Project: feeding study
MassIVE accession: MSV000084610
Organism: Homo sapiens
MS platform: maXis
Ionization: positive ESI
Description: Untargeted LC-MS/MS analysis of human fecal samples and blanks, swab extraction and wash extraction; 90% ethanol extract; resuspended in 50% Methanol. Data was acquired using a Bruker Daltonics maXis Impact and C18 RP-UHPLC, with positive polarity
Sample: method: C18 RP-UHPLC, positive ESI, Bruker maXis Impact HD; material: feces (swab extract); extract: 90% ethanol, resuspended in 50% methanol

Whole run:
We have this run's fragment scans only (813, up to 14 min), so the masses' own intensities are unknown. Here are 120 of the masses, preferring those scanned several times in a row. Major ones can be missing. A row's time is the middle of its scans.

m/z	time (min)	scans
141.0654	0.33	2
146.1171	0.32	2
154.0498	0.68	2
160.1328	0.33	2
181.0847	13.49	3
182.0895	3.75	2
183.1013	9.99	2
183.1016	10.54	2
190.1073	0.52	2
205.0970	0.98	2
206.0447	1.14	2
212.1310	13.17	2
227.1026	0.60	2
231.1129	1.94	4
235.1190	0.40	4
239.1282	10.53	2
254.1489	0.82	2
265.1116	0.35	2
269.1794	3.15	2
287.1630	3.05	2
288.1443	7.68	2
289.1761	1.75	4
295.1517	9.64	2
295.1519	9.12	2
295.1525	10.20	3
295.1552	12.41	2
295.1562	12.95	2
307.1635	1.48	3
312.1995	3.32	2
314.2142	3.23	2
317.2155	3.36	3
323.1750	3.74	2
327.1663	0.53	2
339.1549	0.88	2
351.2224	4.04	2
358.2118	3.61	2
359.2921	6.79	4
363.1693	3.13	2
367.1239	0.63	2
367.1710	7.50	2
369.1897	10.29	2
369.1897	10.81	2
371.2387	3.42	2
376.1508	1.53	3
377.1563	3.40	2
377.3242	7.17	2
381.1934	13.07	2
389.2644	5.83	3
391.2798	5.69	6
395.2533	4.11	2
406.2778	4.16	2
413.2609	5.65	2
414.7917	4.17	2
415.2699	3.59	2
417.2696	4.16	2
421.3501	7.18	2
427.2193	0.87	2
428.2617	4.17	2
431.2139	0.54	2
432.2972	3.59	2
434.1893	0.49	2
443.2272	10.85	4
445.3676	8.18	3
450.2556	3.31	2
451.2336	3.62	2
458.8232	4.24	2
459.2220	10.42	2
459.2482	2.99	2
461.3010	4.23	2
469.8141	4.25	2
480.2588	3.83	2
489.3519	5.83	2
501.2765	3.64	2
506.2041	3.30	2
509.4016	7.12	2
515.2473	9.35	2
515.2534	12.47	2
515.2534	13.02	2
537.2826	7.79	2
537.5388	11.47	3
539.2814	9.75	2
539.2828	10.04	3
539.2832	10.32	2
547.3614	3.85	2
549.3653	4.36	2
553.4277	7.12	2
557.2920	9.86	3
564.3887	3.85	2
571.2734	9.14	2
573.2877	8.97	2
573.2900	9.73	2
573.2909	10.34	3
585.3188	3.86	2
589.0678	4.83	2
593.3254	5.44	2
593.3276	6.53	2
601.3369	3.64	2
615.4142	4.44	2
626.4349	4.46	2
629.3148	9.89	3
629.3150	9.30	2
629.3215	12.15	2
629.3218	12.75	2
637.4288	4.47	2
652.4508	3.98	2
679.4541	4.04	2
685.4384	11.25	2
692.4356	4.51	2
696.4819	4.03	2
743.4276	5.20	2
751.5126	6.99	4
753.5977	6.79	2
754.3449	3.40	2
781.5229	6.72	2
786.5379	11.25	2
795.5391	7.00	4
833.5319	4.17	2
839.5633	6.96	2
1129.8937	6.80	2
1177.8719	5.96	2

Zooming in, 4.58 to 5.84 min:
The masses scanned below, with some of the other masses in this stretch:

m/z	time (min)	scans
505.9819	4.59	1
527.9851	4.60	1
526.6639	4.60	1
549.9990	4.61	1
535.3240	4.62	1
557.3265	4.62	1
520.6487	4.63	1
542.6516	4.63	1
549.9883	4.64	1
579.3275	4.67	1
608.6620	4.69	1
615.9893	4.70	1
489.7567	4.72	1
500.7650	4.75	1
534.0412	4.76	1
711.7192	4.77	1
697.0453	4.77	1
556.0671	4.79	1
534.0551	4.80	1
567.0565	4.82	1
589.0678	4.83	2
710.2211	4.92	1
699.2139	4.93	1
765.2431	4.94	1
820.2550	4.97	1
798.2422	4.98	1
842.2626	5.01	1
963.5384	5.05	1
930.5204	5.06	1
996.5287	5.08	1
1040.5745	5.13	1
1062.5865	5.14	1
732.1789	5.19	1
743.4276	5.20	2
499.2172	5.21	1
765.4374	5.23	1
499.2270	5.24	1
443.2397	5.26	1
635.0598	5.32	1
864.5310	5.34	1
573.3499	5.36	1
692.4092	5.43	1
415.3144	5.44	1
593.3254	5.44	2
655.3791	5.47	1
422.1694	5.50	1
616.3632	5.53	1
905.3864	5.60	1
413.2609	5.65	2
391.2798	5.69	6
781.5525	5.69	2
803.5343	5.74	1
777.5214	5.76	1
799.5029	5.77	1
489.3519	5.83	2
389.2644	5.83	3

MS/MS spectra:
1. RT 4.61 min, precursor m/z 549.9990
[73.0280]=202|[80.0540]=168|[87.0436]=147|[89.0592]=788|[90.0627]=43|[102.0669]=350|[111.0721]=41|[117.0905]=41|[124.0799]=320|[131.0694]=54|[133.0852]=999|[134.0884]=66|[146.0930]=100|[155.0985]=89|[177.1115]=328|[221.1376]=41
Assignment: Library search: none. No formula scored well. By mass alone: 89.0592 C4H9O2+, 87.0436 C4H7O2+, 73.0280 C3H5O2+. Commonly read as 89.0592 (polyethylene glycol unit), though other structures fit.

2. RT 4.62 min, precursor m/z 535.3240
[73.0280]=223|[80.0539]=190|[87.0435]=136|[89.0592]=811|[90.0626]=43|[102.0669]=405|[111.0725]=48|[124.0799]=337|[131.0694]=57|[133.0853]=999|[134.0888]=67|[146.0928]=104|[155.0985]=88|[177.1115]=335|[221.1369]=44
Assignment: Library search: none. No formula scored well. By mass alone: 89.0592 C4H9O2+, 87.0435 C4H7O2+, 73.0280 C3H5O2+. Commonly read as 89.0592 (polyethylene glycol unit), though other structures fit.

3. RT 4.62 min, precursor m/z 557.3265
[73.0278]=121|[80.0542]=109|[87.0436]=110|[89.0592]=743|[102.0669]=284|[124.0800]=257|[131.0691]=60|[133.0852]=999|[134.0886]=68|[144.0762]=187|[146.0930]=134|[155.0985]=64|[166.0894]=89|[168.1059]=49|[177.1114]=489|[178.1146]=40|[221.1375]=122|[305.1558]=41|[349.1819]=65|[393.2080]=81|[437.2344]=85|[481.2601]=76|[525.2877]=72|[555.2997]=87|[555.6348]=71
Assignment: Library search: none. No formula scored well. By mass alone: 89.0592 C4H9O2+, 87.0436 C4H7O2+, 73.0278 C3H5O2+. Commonly read as 89.0592 (polyethylene glycol unit), though other structures fit.

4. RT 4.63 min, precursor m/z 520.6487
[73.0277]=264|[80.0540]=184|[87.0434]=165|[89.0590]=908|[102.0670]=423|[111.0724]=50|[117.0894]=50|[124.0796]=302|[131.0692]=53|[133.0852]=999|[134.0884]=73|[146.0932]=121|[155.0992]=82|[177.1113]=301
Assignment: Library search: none. No formula scored well. By mass alone: 89.0590 C4H9O2+, 87.0434 C4H7O2+, 73.0277 C3H5O2+. Commonly read as 89.0590 (polyethylene glycol unit), though other structures fit.

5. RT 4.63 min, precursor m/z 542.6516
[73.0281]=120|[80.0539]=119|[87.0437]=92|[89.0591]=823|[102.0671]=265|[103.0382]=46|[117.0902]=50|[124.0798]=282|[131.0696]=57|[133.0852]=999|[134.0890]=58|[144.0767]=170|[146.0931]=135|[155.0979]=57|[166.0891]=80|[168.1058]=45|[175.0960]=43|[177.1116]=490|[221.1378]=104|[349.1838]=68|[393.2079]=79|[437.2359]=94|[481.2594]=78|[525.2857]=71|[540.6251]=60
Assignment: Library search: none. No formula scored well. By mass alone: 89.0591 C4H9O2+, 87.0437 C4H7O2+, 73.0281 C3H5O2+. Commonly read as 89.0591 (polyethylene glycol unit), though other structures fit.

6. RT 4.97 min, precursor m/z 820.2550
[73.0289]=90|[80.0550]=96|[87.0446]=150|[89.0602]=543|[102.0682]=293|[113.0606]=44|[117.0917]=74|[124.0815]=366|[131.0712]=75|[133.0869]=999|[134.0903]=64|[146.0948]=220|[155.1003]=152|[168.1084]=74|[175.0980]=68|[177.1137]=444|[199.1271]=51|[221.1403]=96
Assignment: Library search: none. No formula scored well. By mass alone: 89.0602 C4H9O2+, 87.0446 C4H7O2+, 73.0289 C3H5O2+. Commonly read as 89.0602 (polyethylene glycol unit), though other structures fit.

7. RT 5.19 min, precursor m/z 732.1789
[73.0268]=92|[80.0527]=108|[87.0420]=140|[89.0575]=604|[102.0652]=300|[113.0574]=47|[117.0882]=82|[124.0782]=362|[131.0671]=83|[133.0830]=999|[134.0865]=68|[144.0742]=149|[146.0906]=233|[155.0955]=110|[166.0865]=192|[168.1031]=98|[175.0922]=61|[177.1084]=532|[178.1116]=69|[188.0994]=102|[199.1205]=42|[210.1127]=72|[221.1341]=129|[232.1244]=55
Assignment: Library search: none. No formula scored well. By mass alone: 146.0906 C5H12N3O2+, 73.0268 C3H5O2+.

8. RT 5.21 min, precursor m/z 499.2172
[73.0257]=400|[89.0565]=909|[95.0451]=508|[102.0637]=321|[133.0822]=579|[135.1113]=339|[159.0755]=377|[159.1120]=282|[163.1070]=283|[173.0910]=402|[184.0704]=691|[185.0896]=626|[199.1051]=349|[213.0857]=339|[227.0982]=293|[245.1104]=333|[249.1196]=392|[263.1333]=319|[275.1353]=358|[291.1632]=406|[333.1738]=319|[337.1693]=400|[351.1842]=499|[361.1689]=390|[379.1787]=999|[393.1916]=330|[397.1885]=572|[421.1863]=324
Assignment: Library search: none. No formula scored well. By mass alone: 135.1113 C5H15N2O2+.

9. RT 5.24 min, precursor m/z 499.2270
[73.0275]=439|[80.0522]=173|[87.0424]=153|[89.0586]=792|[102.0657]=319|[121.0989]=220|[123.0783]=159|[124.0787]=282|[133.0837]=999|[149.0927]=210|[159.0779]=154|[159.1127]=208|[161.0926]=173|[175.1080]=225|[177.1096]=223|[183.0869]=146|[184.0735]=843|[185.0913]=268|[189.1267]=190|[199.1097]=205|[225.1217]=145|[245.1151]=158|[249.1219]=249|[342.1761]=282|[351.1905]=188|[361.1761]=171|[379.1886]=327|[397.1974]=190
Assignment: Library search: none. No formula scored well. By mass alone: 89.0586 C4H9O2+, 87.0424 C4H7O2+, 73.0275 C3H5O2+. Commonly read as 89.0586 (polyethylene glycol unit), though other structures fit.

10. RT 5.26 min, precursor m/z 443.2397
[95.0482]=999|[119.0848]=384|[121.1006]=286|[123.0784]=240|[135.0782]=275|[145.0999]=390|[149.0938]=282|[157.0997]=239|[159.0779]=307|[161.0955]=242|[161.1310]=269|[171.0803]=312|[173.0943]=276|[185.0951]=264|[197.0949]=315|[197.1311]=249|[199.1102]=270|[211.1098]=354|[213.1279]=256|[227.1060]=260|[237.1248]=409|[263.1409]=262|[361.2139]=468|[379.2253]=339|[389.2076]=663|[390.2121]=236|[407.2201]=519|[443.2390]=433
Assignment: The ion is C26H35O6+. Estimated probability 0.98.
Peak assignments:
  95.0482: C6H7O+
  119.0848: C9H11+
  121.1006: C9H13+
  123.0784: C8H11O+
  145.0999: C11H13+
  157.0997: C12H13+
  161.0955: C11H13O+
  161.1310: C12H17+
  171.0803: C12H11O+
  173.0943: C12H13O+
  185.0951: C13H13O+
  197.0949: C14H13O+
  197.1311: C15H17+
  199.1102: C14H15O+
  211.1098: C15H15O+
  213.1279: C15H17O+
  227.1060: C15H15O2+
  237.1248: C17H17O+
  263.1409: C19H19O+ loss of C7H16O5
  361.2139: C25H29O2+
  379.2253: C25H31O3+ loss of CH2O2 + H2O
  389.2076: C26H29O3+ loss of 3 H2O
  407.2201: C26H31O4+ loss of 2 H2O
  443.2390: C26H35O6+ precursor

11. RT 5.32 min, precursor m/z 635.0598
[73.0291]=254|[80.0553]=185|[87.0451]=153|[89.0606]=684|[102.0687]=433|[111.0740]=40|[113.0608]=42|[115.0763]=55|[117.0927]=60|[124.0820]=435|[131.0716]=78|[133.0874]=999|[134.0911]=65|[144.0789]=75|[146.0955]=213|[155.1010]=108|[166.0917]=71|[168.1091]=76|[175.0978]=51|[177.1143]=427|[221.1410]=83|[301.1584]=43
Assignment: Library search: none. No formula scored well. By mass alone: 115.0763 C6H11O2+, 89.0606 C4H9O2+, 87.0451 C4H7O2+, 73.0291 C3H5O2+. Commonly read as 89.0606 (polyethylene glycol unit), though other structures fit.

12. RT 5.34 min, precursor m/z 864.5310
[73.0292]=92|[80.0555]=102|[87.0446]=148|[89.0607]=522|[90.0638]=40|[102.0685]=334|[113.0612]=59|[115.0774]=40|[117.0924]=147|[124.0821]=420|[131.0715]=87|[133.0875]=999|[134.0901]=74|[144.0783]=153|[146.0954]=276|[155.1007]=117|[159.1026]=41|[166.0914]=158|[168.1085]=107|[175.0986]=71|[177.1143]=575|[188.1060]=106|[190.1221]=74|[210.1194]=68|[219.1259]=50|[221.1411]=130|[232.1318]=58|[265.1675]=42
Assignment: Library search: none. No formula scored well. By mass alone: 117.0924 C6H13O2+, 89.0607 C4H9O2+, 87.0446 C4H7O2+, 73.0292 C3H5O2+. Commonly read as 89.0607 (polyethylene glycol unit), though other structures fit.

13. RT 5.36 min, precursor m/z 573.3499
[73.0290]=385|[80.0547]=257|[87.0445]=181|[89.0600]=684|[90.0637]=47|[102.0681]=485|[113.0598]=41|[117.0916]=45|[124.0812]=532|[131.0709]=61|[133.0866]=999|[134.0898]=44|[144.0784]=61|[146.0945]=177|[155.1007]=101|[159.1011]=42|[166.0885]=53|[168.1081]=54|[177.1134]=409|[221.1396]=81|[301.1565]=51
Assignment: Ion formula probably C26H53O13+. Estimated probability 0.54.
Peak assignments:
  73.0290: C3H5O2+
  87.0445: C4H7O2+
  89.0600: C4H9O2+
  113.0598: C6H9O2+
  117.0916: C6H13O2+
  131.0709: C6H11O3+
  133.0866: C6H13O3+
  159.1011: C8H15O3+
  177.1134: C8H17O4+
  221.1396: C10H21O5+
  301.1565: C22H21O+

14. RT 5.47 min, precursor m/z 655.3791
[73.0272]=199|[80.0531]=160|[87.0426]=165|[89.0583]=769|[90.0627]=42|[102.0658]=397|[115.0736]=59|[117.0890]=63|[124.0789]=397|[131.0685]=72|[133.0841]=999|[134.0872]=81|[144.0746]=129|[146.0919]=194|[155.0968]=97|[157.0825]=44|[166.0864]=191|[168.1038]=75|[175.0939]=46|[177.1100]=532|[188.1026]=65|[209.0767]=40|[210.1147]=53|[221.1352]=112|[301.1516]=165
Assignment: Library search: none. No formula scored well. By mass alone: 89.0583 C4H9O2+, 87.0426 C4H7O2+, 73.0272 C3H5O2+. Commonly read as 89.0583 (polyethylene glycol unit), though other structures fit.

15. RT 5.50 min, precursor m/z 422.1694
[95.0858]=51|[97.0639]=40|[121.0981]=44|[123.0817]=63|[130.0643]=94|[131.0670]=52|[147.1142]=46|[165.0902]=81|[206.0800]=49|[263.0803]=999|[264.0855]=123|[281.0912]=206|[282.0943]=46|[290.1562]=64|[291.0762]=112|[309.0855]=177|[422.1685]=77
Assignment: C23H24N3O5+; most likely C23H23N3O5 as [M+H]+. No structure assigned. Estimated probability 0.85.
Candidates for C23H23N3O5 [M+H]+, with the chance of each:
  CC(C)CC(NC(=O)c1cc2c([nH]c3ccccc32)c(-c2ccc(CO)o2)n1)C(=O)O (in silico) 0.11
  CCC(C)C(NC(=O)c1cc2c([nH]c3ccccc32)c(-c2ccc(CO)o2)n1)C(=O)O (in silico) 0.08
  other 0.81
Peak assignments:
  95.0858: C7H11+
  97.0639: C6H9O+
  121.0981: C4H13N2O2+
  123.0817: C8H11O+
  130.0643: C9H8N+
  165.0902: C10H13O2+
  206.0800: C11H12NO3+
  263.0803: C16H11N2O2+ loss of C7H13NO3
  281.0912: C16H13N2O3+ loss of C7H11NO2
  291.0762: C17H11N2O3+ loss of C6H13NO2
  309.0855: C17H13N2O4+ loss of C6H11NO
  422.1685: C23H24N3O5+ precursor

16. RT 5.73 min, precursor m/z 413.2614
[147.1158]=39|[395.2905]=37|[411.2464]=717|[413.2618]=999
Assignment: Ion formula probably C24H38NaO4+. Another ion of the same compound would help confirm this.

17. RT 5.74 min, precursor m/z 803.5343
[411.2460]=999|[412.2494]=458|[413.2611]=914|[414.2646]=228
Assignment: The ion is C48H76NaO8+. Estimated probability 1.00.
Peak assignments:
  411.2460: C24H36NaO4+
  413.2611: C24H38NaO4+

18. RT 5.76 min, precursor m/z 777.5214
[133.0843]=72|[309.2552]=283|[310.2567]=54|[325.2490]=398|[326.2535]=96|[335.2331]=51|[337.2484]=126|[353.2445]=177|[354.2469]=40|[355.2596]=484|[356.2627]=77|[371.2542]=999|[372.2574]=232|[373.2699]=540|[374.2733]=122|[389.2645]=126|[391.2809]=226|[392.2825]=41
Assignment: The ion is C48H73O8+. Estimated probability 0.98. Likely class: Steroids and steroid derivatives.
Peak assignments:
  309.2552: C23H33+
  325.2490: C23H33O+
  335.2331: C24H31O+
  337.2484: C24H33O+
  353.2445: C24H33O2+
  355.2596: C24H35O2+
  371.2542: C24H35O3+
  373.2699: C24H37O3+
  389.2645: C24H37O4+
  391.2809: C24H39O4+

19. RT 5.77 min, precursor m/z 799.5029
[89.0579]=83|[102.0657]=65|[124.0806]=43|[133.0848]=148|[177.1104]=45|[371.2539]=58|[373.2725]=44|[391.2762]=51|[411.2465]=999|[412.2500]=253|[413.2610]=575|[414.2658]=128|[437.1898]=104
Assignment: The ion is C48H72NaO8+. Estimated probability 1.00. Likely class: Steroids and steroid derivatives.
Peak assignments:
  411.2465: C24H36NaO4+
  413.2610: C24H38NaO4+

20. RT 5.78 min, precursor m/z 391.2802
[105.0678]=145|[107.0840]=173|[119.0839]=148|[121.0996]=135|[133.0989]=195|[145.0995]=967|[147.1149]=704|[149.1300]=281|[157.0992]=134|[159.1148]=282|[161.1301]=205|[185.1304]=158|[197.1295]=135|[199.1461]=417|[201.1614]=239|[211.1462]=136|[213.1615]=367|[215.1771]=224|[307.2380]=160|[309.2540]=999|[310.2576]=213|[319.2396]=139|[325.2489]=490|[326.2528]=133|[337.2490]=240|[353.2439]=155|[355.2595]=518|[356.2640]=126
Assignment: [M+H]+ of C24H38O4; probably 12-Ketolithocholic acid, CC(CCC(=O)O)C1CCC2C3CCC4CC(O)CCC4(C)C3CC(=O)C12C or a near isomer. This scan alone may not settle the call. Estimated probability 0.84.
Candidates for C24H38O4 [M+H]+, with the chance of each:
  12-Ketolithocholic acid, CC(CCC(=O)O)C1CCC2C3CCC4CC(O)CCC4(C)C3CC(=O)C12C 0.46
  7beta-Hydroxy-12-oxo-5beta-cholan-24-oic Acid, CC(CCC(=O)O)C1CCC2C3C(O)CC4CCCCC4(C)C3CC(=O)C12C 0.04
  other 0.50
Peak assignments:
  107.0840: C8H11+
  119.0839: C9H11+
  121.0996: C9H13+
  145.0995: C11H13+
  147.1149: C11H15+
  157.0992: C12H13+
  159.1148: C12H15+
  185.1304: C14H17+
  199.1461: C15H19+ loss of C9H20O4
  201.1614: C15H21+ loss of C9H18O4
  211.1462: C16H19+
  213.1615: C16H21+ loss of C8H18O4
  215.1771: C16H23+ loss of C8H16O4
  307.2380: C23H31+
  309.2540: C23H33+
  319.2396: C24H31+
  325.2489: C23H33O+
  337.2490: C24H33O+ loss of 3 H2O
  355.2595: C24H35O2+ loss of 2 H2O

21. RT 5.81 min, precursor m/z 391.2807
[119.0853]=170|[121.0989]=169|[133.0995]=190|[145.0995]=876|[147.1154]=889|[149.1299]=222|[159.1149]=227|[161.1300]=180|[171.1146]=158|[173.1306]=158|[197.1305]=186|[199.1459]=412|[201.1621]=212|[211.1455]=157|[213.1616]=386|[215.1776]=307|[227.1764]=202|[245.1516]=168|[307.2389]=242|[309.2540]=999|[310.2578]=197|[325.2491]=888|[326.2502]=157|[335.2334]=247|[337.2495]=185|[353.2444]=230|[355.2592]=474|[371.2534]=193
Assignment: Formula C24H38O4, ion [M+H]+. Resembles 12-Ketolithocholic acid (CC(CCC(=O)O)C1CCC2C3CCC4CC(O)CCC4(C)C3CC(=O)C12C) but not peak for peak; possibly an isomer.
Peak assignments:
  119.0853: C9H11+
  133.0995: C10H13+
  145.0995: C11H13+
  147.1154: C11H15+
  159.1149: C12H15+
  171.1146: C13H15+
  173.1306: C13H17+
  199.1459: C15H19+ loss of C9H20O4
  201.1621: C15H21+ loss of C9H18O4
  213.1616: C16H21+ loss of C8H18O4
  215.1776: C16H23+ loss of C8H16O4
  227.1764: C17H23+ loss of C7H16O4
  245.1516: C16H21O2+ loss of C8H18O2
  309.2540: C23H33+
  337.2495: C24H33O+ loss of 3 H2O
  355.2592: C24H35O2+ loss of 2 H2O

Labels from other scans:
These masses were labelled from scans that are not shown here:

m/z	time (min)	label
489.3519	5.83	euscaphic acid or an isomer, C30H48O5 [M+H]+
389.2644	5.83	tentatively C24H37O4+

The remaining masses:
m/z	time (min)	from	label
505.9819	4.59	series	probably a PEG-type polymer or detergent, in a series with steps of C2H4O
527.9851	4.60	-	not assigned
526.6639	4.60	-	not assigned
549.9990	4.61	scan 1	not assigned
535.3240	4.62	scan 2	not assigned
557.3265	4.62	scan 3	not assigned
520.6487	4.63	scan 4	not assigned
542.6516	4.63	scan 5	not assigned
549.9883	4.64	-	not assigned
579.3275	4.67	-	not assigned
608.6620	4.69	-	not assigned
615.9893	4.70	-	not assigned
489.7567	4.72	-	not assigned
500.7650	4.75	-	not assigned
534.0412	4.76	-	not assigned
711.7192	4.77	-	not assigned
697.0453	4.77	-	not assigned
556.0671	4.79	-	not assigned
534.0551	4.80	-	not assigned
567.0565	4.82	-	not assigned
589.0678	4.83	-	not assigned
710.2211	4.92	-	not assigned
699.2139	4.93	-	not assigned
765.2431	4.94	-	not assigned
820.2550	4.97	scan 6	not assigned
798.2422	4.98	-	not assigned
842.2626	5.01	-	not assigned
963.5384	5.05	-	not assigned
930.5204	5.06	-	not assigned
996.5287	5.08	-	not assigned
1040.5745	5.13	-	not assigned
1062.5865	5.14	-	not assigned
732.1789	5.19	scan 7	not assigned
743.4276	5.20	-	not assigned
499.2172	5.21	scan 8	not assigned
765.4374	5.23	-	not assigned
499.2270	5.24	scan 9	not assigned
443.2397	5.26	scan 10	C26H35O6+
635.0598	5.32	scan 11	not assigned
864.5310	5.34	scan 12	not assigned
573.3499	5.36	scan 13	tentatively C26H53O13+
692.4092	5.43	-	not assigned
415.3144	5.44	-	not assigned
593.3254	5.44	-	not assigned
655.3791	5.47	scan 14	not assigned
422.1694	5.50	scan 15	probably C23H23N3O5 [M+H]+
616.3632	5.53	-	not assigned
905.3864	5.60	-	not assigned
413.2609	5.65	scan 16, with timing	probably [M+Na]+ of the molecule that gives 391.2798 (likely 12-Ketolithocholic acid or an isomer)
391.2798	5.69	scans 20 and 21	likely 12-Ketolithocholic acid or an isomer, C24H38O4 [M+H]+
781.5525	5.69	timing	probably [2M+H]+ of the molecule that gives 391.2798 (likely 12-Ketolithocholic acid or an isomer)
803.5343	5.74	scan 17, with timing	probably [2M+Na]+ of the molecule that gives 391.2798 (likely 12-Ketolithocholic acid or an isomer)
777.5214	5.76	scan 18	C48H73O8+
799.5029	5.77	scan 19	C48H72NaO8+

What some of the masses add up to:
- At 5.69 min, 4 masses probably come from one molecule, likely 12-Ketolithocholic acid or an isomer (C24H38O4): 391.2798 [M+H]+, 413.2609 [M+Na]+, 781.5525 [2M+H]+ and 803.5343 [2M+Na]+.